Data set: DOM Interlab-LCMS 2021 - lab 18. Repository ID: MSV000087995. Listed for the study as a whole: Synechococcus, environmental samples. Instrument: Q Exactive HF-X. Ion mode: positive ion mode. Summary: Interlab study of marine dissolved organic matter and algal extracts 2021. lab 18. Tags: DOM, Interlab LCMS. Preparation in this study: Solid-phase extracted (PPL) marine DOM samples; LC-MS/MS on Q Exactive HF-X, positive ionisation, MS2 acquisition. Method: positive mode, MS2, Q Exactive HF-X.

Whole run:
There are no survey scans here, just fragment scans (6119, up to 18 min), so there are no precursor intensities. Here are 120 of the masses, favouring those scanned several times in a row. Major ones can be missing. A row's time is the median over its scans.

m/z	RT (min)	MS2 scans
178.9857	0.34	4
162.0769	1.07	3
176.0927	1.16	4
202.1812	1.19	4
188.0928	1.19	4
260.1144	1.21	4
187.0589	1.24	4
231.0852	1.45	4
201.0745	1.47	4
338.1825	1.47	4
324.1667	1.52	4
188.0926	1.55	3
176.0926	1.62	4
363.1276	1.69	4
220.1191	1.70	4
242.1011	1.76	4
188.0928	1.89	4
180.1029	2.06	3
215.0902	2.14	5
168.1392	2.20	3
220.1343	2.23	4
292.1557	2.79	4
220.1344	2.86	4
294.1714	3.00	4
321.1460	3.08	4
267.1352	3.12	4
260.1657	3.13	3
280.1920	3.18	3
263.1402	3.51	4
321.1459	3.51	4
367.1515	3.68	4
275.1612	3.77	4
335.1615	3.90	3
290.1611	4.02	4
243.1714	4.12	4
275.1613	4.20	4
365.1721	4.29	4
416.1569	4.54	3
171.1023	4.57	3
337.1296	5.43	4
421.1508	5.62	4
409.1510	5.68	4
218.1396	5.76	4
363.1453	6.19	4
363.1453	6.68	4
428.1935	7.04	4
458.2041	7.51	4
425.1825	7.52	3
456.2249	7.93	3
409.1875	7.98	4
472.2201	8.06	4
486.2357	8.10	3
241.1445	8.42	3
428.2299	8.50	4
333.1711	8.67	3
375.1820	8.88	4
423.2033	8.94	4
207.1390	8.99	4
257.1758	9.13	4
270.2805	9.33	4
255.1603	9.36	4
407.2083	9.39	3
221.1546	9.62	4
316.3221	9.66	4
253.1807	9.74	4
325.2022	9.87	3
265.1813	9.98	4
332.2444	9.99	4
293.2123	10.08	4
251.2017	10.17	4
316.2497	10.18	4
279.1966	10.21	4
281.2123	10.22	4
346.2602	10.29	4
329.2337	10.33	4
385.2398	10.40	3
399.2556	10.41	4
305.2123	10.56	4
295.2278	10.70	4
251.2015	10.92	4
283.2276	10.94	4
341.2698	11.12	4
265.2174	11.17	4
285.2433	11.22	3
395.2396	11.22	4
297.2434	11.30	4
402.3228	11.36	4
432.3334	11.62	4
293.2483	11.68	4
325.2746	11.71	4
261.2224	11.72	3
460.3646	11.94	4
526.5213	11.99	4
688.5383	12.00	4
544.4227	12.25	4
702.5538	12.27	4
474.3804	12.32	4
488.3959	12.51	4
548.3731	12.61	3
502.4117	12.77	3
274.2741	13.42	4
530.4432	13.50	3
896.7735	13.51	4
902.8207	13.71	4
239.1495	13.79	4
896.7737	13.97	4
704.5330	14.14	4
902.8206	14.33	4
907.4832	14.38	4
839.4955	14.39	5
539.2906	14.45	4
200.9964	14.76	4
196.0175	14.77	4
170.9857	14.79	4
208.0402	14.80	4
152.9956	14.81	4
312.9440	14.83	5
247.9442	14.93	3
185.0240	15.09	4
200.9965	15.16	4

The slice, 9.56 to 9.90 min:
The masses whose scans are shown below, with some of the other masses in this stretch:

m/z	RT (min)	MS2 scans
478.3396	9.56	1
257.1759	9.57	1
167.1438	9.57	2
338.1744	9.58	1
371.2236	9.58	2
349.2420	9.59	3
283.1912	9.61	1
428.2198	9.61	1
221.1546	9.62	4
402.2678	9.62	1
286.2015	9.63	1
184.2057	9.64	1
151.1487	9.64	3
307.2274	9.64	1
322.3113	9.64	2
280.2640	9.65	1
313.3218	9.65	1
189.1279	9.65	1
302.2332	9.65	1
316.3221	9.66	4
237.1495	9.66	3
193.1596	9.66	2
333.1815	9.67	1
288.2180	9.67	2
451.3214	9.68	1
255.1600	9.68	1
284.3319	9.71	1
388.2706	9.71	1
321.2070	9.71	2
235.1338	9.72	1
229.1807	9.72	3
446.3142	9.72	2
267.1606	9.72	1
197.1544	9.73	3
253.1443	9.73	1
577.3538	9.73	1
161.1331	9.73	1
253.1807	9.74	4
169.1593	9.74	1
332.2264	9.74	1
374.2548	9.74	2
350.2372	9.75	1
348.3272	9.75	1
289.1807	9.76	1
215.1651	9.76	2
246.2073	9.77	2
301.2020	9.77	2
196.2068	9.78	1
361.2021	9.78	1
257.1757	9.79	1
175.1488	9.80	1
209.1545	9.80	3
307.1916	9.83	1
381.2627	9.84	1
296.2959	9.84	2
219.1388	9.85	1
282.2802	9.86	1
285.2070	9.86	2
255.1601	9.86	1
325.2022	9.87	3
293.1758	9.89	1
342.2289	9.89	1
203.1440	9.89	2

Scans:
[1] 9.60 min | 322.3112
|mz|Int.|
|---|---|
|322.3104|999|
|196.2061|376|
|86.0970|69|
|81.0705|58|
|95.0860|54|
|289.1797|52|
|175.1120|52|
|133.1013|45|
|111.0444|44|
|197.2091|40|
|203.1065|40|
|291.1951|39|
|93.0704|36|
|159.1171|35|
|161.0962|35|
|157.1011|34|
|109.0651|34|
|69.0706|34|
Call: Best ion formula, uncertain: C21H40NO+. (p = 0.72).
Peak assignments: 322.3104 C21H40NO+ (precursor); 196.2061 C13H26N+ (C8H14O lost); 159.1171 C12H15+; 133.1013 C10H13+; 109.0651 C7H9O+; 95.0860 C7H11+; 93.0704 C7H9+; 86.0970 C5H12N+; 81.0705 C6H9+; 69.0706 C5H9+

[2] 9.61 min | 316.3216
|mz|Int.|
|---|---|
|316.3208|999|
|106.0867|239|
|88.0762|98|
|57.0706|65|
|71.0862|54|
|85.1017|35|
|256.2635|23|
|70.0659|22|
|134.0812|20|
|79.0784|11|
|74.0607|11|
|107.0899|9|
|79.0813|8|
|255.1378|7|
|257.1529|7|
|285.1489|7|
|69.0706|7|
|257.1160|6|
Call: Composition C19H42NO2+; not identified further. (p = 1.00).
Peak assignments: 316.3208 C19H42NO2+ (precursor); 256.2635 C16H34NO+ (C3H8O lost); 85.1017 C6H13+; 71.0862 C5H11+; 57.0706 C4H9+

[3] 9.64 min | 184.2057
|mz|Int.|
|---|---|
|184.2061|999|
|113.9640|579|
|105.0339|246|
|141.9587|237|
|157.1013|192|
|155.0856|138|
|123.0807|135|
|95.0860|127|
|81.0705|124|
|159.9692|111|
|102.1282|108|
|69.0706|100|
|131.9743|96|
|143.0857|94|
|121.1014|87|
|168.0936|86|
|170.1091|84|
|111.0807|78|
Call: Best ion formula, uncertain: C12H26N+. The call may need more than this one scan.

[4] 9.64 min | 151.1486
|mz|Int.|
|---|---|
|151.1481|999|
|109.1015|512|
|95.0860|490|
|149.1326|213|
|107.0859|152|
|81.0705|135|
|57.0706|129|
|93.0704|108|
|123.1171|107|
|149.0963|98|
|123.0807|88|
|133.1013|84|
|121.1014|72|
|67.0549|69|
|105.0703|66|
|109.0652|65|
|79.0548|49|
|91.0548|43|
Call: Composition C11H19+; not identified further. (p = 1.00).
Peak assignments: 151.1481 C11H19+ (precursor); 123.1171 C9H15+ (C2H4 lost); 121.1014 C9H13+ (C2H6 lost); 109.1015 C8H13+ (C3H6 lost); 107.0859 C8H11+ (C3H8 lost); 95.0860 C7H11+ (C4H8 lost); 93.0704 C7H9+ (C4H10 lost); 81.0705 C6H9+ (C5H10 lost); 79.0548 C6H7+ (C5H12 lost); 67.0549 C5H7+ (C6H12 lost); 57.0706 C4H9+ (C7H10 lost)

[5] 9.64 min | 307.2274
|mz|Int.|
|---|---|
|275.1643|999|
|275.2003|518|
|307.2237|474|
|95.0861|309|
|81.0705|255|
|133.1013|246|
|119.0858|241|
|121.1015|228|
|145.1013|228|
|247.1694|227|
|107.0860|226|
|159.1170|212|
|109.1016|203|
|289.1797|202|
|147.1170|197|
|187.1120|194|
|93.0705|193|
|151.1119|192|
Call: Composition C19H31O3+; not identified further. (p = 1.00).
Peak assignments: 275.2003 C18H27O2+ (CH4O lost); 247.1694 C16H23O2+ (C3H8O lost); 159.1170 C12H15+ (C7H16O3 lost); 151.1119 C10H15O+ (C9H16O2 lost); 147.1170 C11H15+ (C8H16O3 lost); 145.1013 C11H13+ (C8H18O3 lost); 133.1013 C10H13+ (C9H18O3 lost); 121.1015 C9H13+ (C10H18O3 lost); 119.0858 C9H11+ (C10H20O3 lost); 109.1016 C8H13+ (C11H18O3 lost); 107.0860 C8H11+; 95.0861 C7H11+; 93.0705 C7H9+; 81.0705 C6H9+

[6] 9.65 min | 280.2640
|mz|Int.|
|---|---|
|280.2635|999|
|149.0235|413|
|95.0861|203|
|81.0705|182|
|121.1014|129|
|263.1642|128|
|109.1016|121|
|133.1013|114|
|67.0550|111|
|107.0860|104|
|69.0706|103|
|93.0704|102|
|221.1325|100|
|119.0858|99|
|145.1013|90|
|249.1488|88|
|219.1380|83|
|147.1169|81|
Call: Best ion formula, uncertain: C18H34NO+. (p = 0.85).
Peak assignments: 280.2635 C18H34NO+ (precursor); 147.1169 C11H15+; 145.1013 C11H13+; 133.1013 C10H13+; 121.1014 C9H13+ (C9H21NO lost); 119.0858 C9H11+; 109.1016 C8H13+ (C10H21NO lost); 107.0860 C8H11+ (C10H23NO lost); 95.0861 C7H11+ (C11H23NO lost); 93.0704 C7H9+ (C11H25NO lost); 81.0705 C6H9+ (C12H25NO lost); 69.0706 C5H9+; 67.0550 C5H7+

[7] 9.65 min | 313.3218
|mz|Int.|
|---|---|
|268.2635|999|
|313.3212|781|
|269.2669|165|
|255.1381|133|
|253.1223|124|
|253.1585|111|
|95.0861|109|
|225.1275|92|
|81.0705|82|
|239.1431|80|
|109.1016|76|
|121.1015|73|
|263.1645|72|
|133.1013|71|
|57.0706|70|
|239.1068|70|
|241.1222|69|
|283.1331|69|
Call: Likely formula C19H40N2O ([M+H]+, ion C19H41N2O+). (p = 0.77).
Peak assignments: 313.3212 C19H41N2O+ (precursor); 268.2635 C17H34NO+ (C2H7N lost); 133.1013 C10H13+; 121.1015 C9H13+; 109.1016 C8H13+; 95.0861 C7H11+; 81.0705 C6H9+; 57.0706 C4H9+

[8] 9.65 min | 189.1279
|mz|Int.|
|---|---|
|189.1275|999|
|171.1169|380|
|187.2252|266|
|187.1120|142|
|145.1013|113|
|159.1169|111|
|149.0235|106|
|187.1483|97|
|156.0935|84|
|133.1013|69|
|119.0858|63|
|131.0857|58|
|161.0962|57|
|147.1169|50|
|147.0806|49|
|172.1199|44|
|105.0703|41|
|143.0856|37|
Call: Composition C13H17O+; not identified further. (p = 0.99).
Peak assignments: 189.1275 C13H17O+ (precursor); 171.1169 C13H15+ (H2O lost); 161.0962 C11H13O+ (C2H4 lost); 159.1169 C12H15+ (CH2O lost); 156.0935 C12H12+•; 147.1169 C11H15+ (C2H2O lost); 147.0806 C10H11O+ (C3H6 lost); 145.1013 C11H13+ (C2H4O lost); 143.0856 C11H11+ (C2H6O lost); 133.1013 C10H13+ (C3H4O lost); 131.0857 C10H11+ (C3H6O lost); 119.0858 C9H11+ (C4H6O lost); 105.0703 C8H9+ (C5H8O lost)

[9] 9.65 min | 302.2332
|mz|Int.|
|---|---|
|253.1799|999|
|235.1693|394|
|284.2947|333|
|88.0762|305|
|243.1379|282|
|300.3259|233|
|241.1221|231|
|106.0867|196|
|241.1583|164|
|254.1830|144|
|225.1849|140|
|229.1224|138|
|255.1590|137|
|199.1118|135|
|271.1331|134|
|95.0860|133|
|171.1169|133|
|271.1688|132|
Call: Composition C16H32NO4+; not identified further. (p = 0.99).
Peak assignments: 253.1799 C15H25O3+; 235.1693 C15H23O2+; 225.1849 C14H25O2+ (C2H7NO2 lost); 171.1169 C13H15+; 95.0860 C7H11+

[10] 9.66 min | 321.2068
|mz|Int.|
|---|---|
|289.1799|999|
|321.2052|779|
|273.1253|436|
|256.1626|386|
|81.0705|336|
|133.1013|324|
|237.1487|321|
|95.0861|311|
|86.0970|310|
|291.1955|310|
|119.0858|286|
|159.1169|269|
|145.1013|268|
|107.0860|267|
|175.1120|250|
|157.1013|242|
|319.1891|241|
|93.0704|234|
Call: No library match. Formula: undetermined. Neutral losses: CH2O to 291.1955, CH4O to 289.1799. By mass alone: 159.1169 C12H15+, 157.1013 C12H13+, 145.1013 C11H13+, 133.1013 C10H13+, 119.0858 C9H11+, 107.0860 C8H11+, 95.0861 C7H11+, 93.0704 C7H9+, 86.0970 C5H12N+, 81.0705 C6H9+. Commonly read as 86.0970 (leucine or isoleucine immonium), though other structures fit.

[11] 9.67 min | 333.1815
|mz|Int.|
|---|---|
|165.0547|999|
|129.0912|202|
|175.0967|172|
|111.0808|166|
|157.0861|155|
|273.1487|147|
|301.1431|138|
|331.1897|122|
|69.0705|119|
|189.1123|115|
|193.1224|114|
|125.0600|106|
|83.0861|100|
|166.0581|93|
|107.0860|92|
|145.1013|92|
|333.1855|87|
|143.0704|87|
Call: Tentatively Isoxaben, CCC(C)(CC)c1cc(NC(=O)c2c(OC)cccc2OC)on1 (C18H24N2O4, [M+H]+). (p = 0.62). Likely class: Benzene and substituted derivatives.
Peak assignments: 333.1855 C18H25N2O4+ (precursor); 273.1487 C17H21O3+ (CH4N2O lost); 193.1224 C12H17O2+ (C6H8N2O2 lost); 189.1123 C9H17O4+ (C9H8N2 lost); 175.0967 C8H15O4+ (C10H10N2 lost); 165.0547 C9H9O3+ (C9H16N2O lost); 157.0861 C8H13O3+ (C10H12N2O lost); 145.1013 C11H13+ (C7H12N2O4 lost); 143.0704 C7H11O3+ (C11H14N2O lost); 129.0912 C7H13O2+; 125.0600 C7H9O2+; 111.0808 C7H11O+; 107.0860 C8H11+; 83.0861 C6H11+; 69.0705 C5H9+
Structure candidates for C18H24N2O4 [M+H]+, most likely first: 62% Isoxaben, CCC(C)(CC)c1cc(NC(=O)c2c(OC)cccc2OC)on1; 38% none of these

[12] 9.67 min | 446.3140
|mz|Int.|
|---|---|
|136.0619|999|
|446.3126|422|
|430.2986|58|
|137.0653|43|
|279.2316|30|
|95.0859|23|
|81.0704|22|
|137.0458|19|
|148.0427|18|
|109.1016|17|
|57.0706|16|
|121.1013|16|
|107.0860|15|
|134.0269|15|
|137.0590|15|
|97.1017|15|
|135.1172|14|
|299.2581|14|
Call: Best ion formula, uncertain: C24H40N5O3+. (p = 0.52).
Peak assignments: 446.3126 C24H40N5O3+ (precursor); 136.0619 C5H6N5+
Structure candidates for C24H39N5O3 [M+H]+, most likely first: 11% COC(=O)CCCCCCCCCCCCCCCCC(=O)Nc1ncnc2nc[nH]c12 (in silico); 89% none of these

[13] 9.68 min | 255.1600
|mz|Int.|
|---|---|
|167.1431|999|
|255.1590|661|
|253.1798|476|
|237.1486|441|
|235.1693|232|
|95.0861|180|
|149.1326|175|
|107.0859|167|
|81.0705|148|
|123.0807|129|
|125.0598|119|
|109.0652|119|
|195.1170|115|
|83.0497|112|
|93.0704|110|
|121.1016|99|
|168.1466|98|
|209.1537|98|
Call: Likely formula C14H22O4 ([M+H]+, ion C14H23O4+). (p = 0.94).
Peak assignments: 255.1590 C14H23O4+ (precursor); 237.1486 C14H21O3+ (H2O lost); 209.1537 C13H21O2+ (CH2O2 lost); 167.1431 C11H19O+ (C3H4O3 lost); 149.1326 C11H17+ (C3H6O4 lost); 125.0598 C7H9O2+ (C7H14O2 lost); 123.0807 C8H11O+ (C6H12O3 lost); 121.1016 C9H13+ (C5H10O4 lost); 109.0652 C7H9O+ (C7H14O3 lost); 107.0859 C8H11+ (C6H12O4 lost); 95.0861 C7H11+ (C7H12O4 lost); 93.0704 C7H9+ (C7H14O4 lost); 83.0497 C5H7O+ (C9H16O3 lost); 81.0705 C6H9+ (C8H14O4 lost)

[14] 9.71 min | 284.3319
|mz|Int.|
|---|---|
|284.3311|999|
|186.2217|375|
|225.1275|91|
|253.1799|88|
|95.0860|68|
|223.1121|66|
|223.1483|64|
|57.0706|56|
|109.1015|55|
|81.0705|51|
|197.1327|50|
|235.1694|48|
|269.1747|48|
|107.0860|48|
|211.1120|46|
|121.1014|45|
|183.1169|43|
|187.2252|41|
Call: Composition C19H42N+; not identified further.

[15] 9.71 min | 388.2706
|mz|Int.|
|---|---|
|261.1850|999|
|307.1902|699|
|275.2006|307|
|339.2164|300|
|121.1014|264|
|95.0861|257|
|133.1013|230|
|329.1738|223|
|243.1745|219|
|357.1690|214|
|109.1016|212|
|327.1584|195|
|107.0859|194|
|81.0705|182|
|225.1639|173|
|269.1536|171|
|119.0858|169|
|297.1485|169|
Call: Likely formula C20H34O6 ([M+NH4]+, ion C20H38NO6+). (p = 0.99).
Peak assignments: 339.2164 C19H31O5+; 307.1902 C18H27O4+; 275.2006 C18H27O2+; 261.1850 C17H25O2+; 243.1745 C17H23O+; 225.1639 C17H21+; 133.1013 C10H13+; 121.1014 C9H13+; 119.0858 C9H11+; 109.1016 C8H13+; 107.0859 C8H11+; 95.0861 C7H11+; 81.0705 C6H9+

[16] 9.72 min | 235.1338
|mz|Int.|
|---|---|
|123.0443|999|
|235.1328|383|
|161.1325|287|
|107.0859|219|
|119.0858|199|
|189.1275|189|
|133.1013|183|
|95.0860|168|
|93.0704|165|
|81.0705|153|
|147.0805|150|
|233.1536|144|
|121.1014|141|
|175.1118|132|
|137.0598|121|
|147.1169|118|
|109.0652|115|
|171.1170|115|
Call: Composition C14H19O3+; not identified further. (p = 1.00).
Peak assignments: 235.1328 C14H19O3+ (precursor); 189.1275 C13H17O+ (CH2O2 lost); 175.1118 C12H15O+ (C2H4O2 lost); 171.1170 C13H15+ (CH2O2 + H2O lost); 161.1325 C12H17+ (C2H2O3 lost); 147.1169 C11H15+ (C3H4O3 lost); 147.0805 C10H11O+ (C4H8O2 lost); 137.0598 C8H9O2+ (C6H10O lost); 133.1013 C10H13+ (C4H6O3 lost); 123.0443 C7H7O2+ (C7H12O lost); 121.1014 C9H13+ (C5H6O3 lost); 119.0858 C9H11+ (C5H8O3 lost); 109.0652 C7H9O+ (C7H10O2 lost); 107.0859 C8H11+ (C6H8O3 lost); 95.0860 C7H11+ (C7H8O3 lost); 93.0704 C7H9+ (C7H10O3 lost); 81.0705 C6H9+ (C8H10O3 lost)

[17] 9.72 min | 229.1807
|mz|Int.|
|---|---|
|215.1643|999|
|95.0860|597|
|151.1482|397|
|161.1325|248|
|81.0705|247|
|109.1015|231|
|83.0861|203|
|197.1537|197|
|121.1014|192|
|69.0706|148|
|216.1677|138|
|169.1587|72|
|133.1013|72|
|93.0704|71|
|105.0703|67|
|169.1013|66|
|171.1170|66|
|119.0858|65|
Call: Likely formula C13H24O3 ([M+H]+, ion C13H25O3+). (p = 0.98).
Peak assignments: 215.1643 C12H23O3+ (CH2 lost); 197.1537 C12H21O2+ (CH4O lost); 169.1587 C11H21O+ (C2H4O2 lost); 161.1325 C12H17+; 151.1482 C11H19+ (C2H6O3 lost); 133.1013 C10H13+; 121.1014 C9H13+; 119.0858 C9H11+; 109.1015 C8H13+ (C5H12O3 lost); 105.0703 C8H9+; 95.0860 C7H11+ (C6H14O3 lost); 93.0704 C7H9+; 83.0861 C6H11+ (C7H14O3 lost); 81.0705 C6H9+ (C7H16O3 lost); 69.0706 C5H9+ (C8H16O3 lost)

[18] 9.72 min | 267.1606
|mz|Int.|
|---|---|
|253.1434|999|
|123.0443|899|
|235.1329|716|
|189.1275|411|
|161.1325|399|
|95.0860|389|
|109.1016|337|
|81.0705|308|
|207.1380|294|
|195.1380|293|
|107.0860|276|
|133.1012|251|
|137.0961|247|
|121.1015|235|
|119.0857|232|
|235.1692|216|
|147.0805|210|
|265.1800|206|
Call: Likely formula C15H22O4 ([M+H]+, ion C15H23O4+). (p = 0.81).
Peak assignments: 253.1434 C14H21O4+ (CH2 lost); 235.1329 C14H19O3+ (CH4O lost); 207.1380 C13H19O2+ (C2H4O2 lost); 195.1380 C12H19O2+ (C3H4O2 lost); 189.1275 C13H17O+ (C2H6O3 lost); 161.1325 C12H17+ (C3H6O4 lost); 147.0805 C10H11O+ (C5H12O3 lost); 137.0961 C9H13O+ (C6H10O3 lost); 133.1012 C10H13+ (C5H10O4 lost); 123.0443 C7H7O2+ (C8H16O2 lost); 121.1015 C9H13+ (C6H10O4 lost); 119.0857 C9H11+ (C6H12O4 lost); 109.1016 C8H13+ (C7H10O4 lost); 107.0860 C8H11+ (C7H12O4 lost); 95.0860 C7H11+ (C8H12O4 lost); 81.0705 C6H9+ (C9H14O4 lost)

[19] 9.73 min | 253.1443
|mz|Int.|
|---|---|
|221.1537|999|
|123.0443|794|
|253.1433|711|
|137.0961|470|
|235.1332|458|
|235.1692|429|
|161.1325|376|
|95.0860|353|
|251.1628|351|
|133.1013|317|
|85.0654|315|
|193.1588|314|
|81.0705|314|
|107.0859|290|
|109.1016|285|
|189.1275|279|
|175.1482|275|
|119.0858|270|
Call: Composition C14H21O4+; not identified further. (p = 0.99).
Peak assignments: 253.1433 C14H21O4+ (precursor); 235.1332 C14H19O3+ (H2O lost); 189.1275 C13H17O+ (CH2O2 + H2O lost); 175.1482 C13H19+ (CH2O4 lost); 161.1325 C12H17+ (C2H4O4 lost); 137.0961 C9H13O+ (C5H8O3 lost); 133.1013 C10H13+ (C4H8O4 lost); 123.0443 C7H7O2+ (C7H14O2 lost); 119.0858 C9H11+ (C5H10O4 lost); 109.1016 C8H13+ (C6H8O4 lost); 107.0859 C8H11+ (C6H10O4 lost); 95.0860 C7H11+ (C7H10O4 lost); 85.0654 C5H9O+ (C9H12O3 lost); 81.0705 C6H9+ (C8H12O4 lost)

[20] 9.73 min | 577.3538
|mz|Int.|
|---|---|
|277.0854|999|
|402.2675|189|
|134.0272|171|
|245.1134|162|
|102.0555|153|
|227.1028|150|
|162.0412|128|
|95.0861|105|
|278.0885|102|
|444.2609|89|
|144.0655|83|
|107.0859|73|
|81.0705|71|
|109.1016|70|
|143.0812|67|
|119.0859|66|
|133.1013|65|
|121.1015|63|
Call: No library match. Formula: undetermined. By mass alone: 144.0655 C6H10NO3+, 143.0812 C6H11N2O2+, 133.1013 C10H13+, 121.1015 C9H13+, 119.0859 C9H11+, 109.1016 C8H13+, 107.0859 C8H11+, 102.0555 C4H8NO2+, 95.0861 C7H11+, 81.0705 C6H9+.

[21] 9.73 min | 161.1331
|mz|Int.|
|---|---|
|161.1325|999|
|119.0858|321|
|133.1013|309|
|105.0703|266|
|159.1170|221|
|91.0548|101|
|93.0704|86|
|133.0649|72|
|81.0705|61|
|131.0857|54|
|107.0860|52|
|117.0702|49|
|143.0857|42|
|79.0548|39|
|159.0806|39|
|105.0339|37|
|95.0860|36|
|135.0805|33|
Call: Composition C12H17+; not identified further. (p = 0.99).
Peak assignments: 161.1325 C12H17+ (precursor); 133.1013 C10H13+ (C2H4 lost); 131.0857 C10H11+ (C2H6 lost); 119.0858 C9H11+ (C3H6 lost); 117.0702 C9H9+ (C3H8 lost); 107.0860 C8H11+ (C4H6 lost); 105.0703 C8H9+ (C4H8 lost); 95.0860 C7H11+ (C5H6 lost); 93.0704 C7H9+ (C5H8 lost); 91.0548 C7H7+ (C5H10 lost); 81.0705 C6H9+ (C6H8 lost); 79.0548 C6H7+ (C6H10 lost)

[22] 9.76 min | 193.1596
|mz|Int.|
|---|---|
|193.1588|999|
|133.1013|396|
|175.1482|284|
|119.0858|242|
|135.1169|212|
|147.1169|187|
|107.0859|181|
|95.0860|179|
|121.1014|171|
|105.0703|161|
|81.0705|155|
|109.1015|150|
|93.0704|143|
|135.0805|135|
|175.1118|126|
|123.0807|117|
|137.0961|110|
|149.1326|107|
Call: Composition C13H21O+; not identified further. (p = 1.00).
Peak assignments: 193.1588 C13H21O+ (precursor); 175.1482 C13H19+ (H2O lost); 149.1326 C11H17+ (C2H4O lost); 147.1169 C11H15+ (C2H6O lost); 137.0961 C9H13O+ (C4H8 lost); 135.1169 C10H15+ (C3H6O lost); 135.0805 C9H11O+ (C4H10 lost); 133.1013 C10H13+ (C3H8O lost); 123.0807 C8H11O+ (C5H10 lost); 121.1014 C9H13+ (C4H8O lost); 119.0858 C9H11+ (C4H10O lost); 109.1015 C8H13+ (C5H8O lost); 107.0859 C8H11+ (C5H10O lost); 105.0703 C8H9+ (C5H12O lost); 95.0860 C7H11+ (C6H10O lost); 93.0704 C7H9+ (C6H12O lost); 81.0705 C6H9+ (C7H12O lost)

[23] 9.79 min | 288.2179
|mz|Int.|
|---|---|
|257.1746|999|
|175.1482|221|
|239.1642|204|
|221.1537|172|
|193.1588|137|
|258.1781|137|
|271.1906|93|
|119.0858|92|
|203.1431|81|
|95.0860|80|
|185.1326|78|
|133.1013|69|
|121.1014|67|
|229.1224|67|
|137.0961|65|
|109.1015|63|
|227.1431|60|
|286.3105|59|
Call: Composition C15H30NO4+; not identified further. (p = 1.00).
Peak assignments: 271.1906 C15H27O4+ (NH3 lost); 257.1746 C14H25O4+ (CH5N lost); 239.1642 C14H23O3+; 221.1537 C14H21O2+; 203.1431 C14H19O+; 193.1588 C13H21O+; 185.1326 C14H17+; 175.1482 C13H19+; 137.0961 C9H13O+; 133.1013 C10H13+; 121.1014 C9H13+; 119.0858 C9H11+; 109.1015 C8H13+ (C7H17NO4 lost); 95.0860 C7H11+ (C8H19NO4 lost)

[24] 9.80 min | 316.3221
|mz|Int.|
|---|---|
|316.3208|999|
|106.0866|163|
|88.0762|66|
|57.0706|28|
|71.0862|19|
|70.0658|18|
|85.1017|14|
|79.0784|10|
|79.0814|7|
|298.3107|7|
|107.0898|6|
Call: Composition C19H42NO2+; not identified further. (p = 1.00).
Peak assignments: 316.3208 C19H42NO2+ (precursor); 298.3107 C19H40NO+ (H2O lost); 85.1017 C6H13+; 71.0862 C5H11+; 57.0706 C4H9+

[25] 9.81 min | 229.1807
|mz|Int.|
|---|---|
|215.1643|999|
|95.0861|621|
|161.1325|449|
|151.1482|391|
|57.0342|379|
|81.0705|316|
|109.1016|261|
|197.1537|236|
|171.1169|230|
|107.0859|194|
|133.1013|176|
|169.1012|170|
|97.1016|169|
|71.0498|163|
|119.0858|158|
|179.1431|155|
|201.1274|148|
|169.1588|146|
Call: Likely formula C13H24O3 ([M+H]+, ion C13H25O3+). (p = 0.94). Likely class: Fatty Acyls.
Peak assignments: 215.1643 C12H23O3+ (CH2 lost); 197.1537 C12H21O2+ (CH4O lost); 179.1431 C12H19O+; 169.1588 C11H21O+ (C2H4O2 lost); 161.1325 C12H17+; 151.1482 C11H19+ (C2H6O3 lost); 133.1013 C10H13+; 119.0858 C9H11+; 109.1016 C8H13+ (C5H12O3 lost); 107.0859 C8H11+; 97.1016 C7H13+ (C6H12O3 lost); 95.0861 C7H11+ (C6H14O3 lost); 81.0705 C6H9+ (C7H16O3 lost); 71.0498 C4H7O+ (C9H18O2 lost); 57.0342 C3H5O+ (C10H20O2 lost)

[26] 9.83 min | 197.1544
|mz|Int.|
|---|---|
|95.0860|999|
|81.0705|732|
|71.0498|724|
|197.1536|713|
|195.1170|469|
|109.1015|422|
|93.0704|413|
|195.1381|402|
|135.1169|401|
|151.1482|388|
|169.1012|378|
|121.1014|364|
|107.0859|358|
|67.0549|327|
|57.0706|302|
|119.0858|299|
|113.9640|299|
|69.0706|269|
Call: Composition C12H21O2+; not identified further. (p = 1.00).
Peak assignments: 197.1536 C12H21O2+ (precursor); 151.1482 C11H19+ (CH2O2 lost); 135.1169 C10H15+ (C2H6O2 lost); 121.1014 C9H13+ (C3H8O2 lost); 119.0858 C9H11+; 109.1015 C8H13+ (C4H8O2 lost); 107.0859 C8H11+ (C4H10O2 lost); 95.0860 C7H11+ (C5H10O2 lost); 93.0704 C7H9+ (C5H12O2 lost); 81.0705 C6H9+ (C6H12O2 lost); 71.0498 C4H7O+ (C8H14O lost); 69.0706 C5H9+ (C7H12O2 lost); 67.0549 C5H7+ (C7H14O2 lost); 57.0706 C4H9+ (C8H12O2 lost)

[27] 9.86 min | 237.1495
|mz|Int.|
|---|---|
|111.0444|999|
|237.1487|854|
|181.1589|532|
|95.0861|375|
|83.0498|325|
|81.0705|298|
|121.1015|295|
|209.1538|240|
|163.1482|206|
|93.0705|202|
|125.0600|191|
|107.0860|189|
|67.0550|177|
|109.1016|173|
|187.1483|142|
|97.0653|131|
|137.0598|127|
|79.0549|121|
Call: Comes out with scan 13, and the two masses fit one molecule, C14H22O4, as [M+H]+ there and [M+H-H2O]+ here. The ion is then C14H21O3+.
Peak assignments: 237.1487 C14H21O3+ (precursor); 209.1538 C13H21O2+ (CO lost); 181.1589 C12H21O+ (C2O2 lost); 163.1482 C12H19+ (C2H2O3 lost); 137.0598 C8H9O2+ (C6H12O lost); 125.0600 C7H9O2+ (C7H12O lost); 121.1015 C9H13+ (C5H8O3 lost); 111.0444 C6H7O2+ (C8H14O lost); 109.1016 C8H13+ (C6H8O3 lost); 107.0860 C8H11+ (C6H10O3 lost); 97.0653 C6H9O+ (C8H12O2 lost); 95.0861 C7H11+ (C7H10O3 lost); 93.0705 C7H9+ (C7H12O3 lost); 83.0498 C5H7O+ (C9H14O2 lost); 81.0705 C6H9+ (C8H12O3 lost); 79.0549 C6H7+ (C8H14O3 lost); 67.0550 C5H7+ (C9H14O3 lost)

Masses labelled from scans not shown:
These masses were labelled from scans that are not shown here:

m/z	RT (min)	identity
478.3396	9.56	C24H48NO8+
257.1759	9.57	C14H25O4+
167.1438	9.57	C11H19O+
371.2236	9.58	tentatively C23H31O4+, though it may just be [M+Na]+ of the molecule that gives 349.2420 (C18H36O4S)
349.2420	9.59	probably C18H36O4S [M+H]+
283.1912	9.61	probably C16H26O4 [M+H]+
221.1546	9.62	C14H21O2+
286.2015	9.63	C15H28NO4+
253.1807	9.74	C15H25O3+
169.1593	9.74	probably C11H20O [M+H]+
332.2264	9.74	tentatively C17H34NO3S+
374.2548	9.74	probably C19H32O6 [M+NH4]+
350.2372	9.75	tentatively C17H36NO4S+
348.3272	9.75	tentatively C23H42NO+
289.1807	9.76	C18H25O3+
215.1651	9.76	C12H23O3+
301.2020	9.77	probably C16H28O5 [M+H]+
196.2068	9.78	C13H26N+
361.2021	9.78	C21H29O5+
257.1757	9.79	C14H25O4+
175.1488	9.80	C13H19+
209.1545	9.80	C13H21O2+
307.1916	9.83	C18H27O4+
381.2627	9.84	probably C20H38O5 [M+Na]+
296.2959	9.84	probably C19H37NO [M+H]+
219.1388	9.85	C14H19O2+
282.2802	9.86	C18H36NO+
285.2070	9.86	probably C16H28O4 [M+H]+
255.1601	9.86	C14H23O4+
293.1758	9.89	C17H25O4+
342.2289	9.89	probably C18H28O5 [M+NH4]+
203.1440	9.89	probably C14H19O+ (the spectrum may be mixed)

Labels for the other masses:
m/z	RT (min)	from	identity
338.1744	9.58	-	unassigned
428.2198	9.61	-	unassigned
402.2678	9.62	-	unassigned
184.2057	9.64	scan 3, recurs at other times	tentatively C12H26N+ (perhaps background, or a peak's tail)
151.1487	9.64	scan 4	C11H19+
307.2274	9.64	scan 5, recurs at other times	C19H31O3+ (perhaps background, or a peak's tail)
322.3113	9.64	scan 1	tentatively C21H40NO+
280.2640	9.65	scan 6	tentatively C18H34NO+
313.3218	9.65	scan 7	probably C19H40N2O [M+H]+
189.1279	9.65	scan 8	C13H17O+
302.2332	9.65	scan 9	C16H32NO4+
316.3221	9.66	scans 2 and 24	C19H42NO2+
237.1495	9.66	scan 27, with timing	probably [M+H-H2O]+ of the molecule that gives 255.1600 (C14H22O4)
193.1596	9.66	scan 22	C13H21O+
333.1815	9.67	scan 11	tentatively Isoxaben, C18H24N2O4 [M+H]+
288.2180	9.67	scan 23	C15H30NO4+
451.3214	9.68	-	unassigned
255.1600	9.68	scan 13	probably C14H22O4 [M+H]+
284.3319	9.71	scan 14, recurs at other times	probably C19H42N+ (perhaps background, or a peak's tail)
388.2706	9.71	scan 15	probably C20H34O6 [M+NH4]+
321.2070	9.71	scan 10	unassigned
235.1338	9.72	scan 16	C14H19O3+
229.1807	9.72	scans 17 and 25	probably C13H24O3 [M+H]+
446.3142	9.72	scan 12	tentatively C24H40N5O3+
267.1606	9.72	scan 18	probably C15H22O4 [M+H]+
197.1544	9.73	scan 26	C12H21O2+
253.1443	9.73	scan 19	C14H21O4+
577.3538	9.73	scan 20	unassigned
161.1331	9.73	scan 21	C12H17+
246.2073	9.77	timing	probably [M+NH4]+ of the molecule that gives 229.1807 (C13H24O3)
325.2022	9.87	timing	probably [M+H]+ of the molecule that gives 342.2289 (C18H28O5)

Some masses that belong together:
- At 9.68 min, 2 masses probably come from one molecule, C14H22O4: 255.1600 [M+H]+ and 237.1495 [M+H-H2O]+.
- At 9.72 min, 2 masses probably come from one molecule, C13H24O3: 229.1807 [M+H]+ and 246.2073 [M+NH4]+.
- At 9.89 min, 2 masses probably come from one molecule, C18H28O5: 342.2289 [M+NH4]+ and 325.2022 [M+H]+.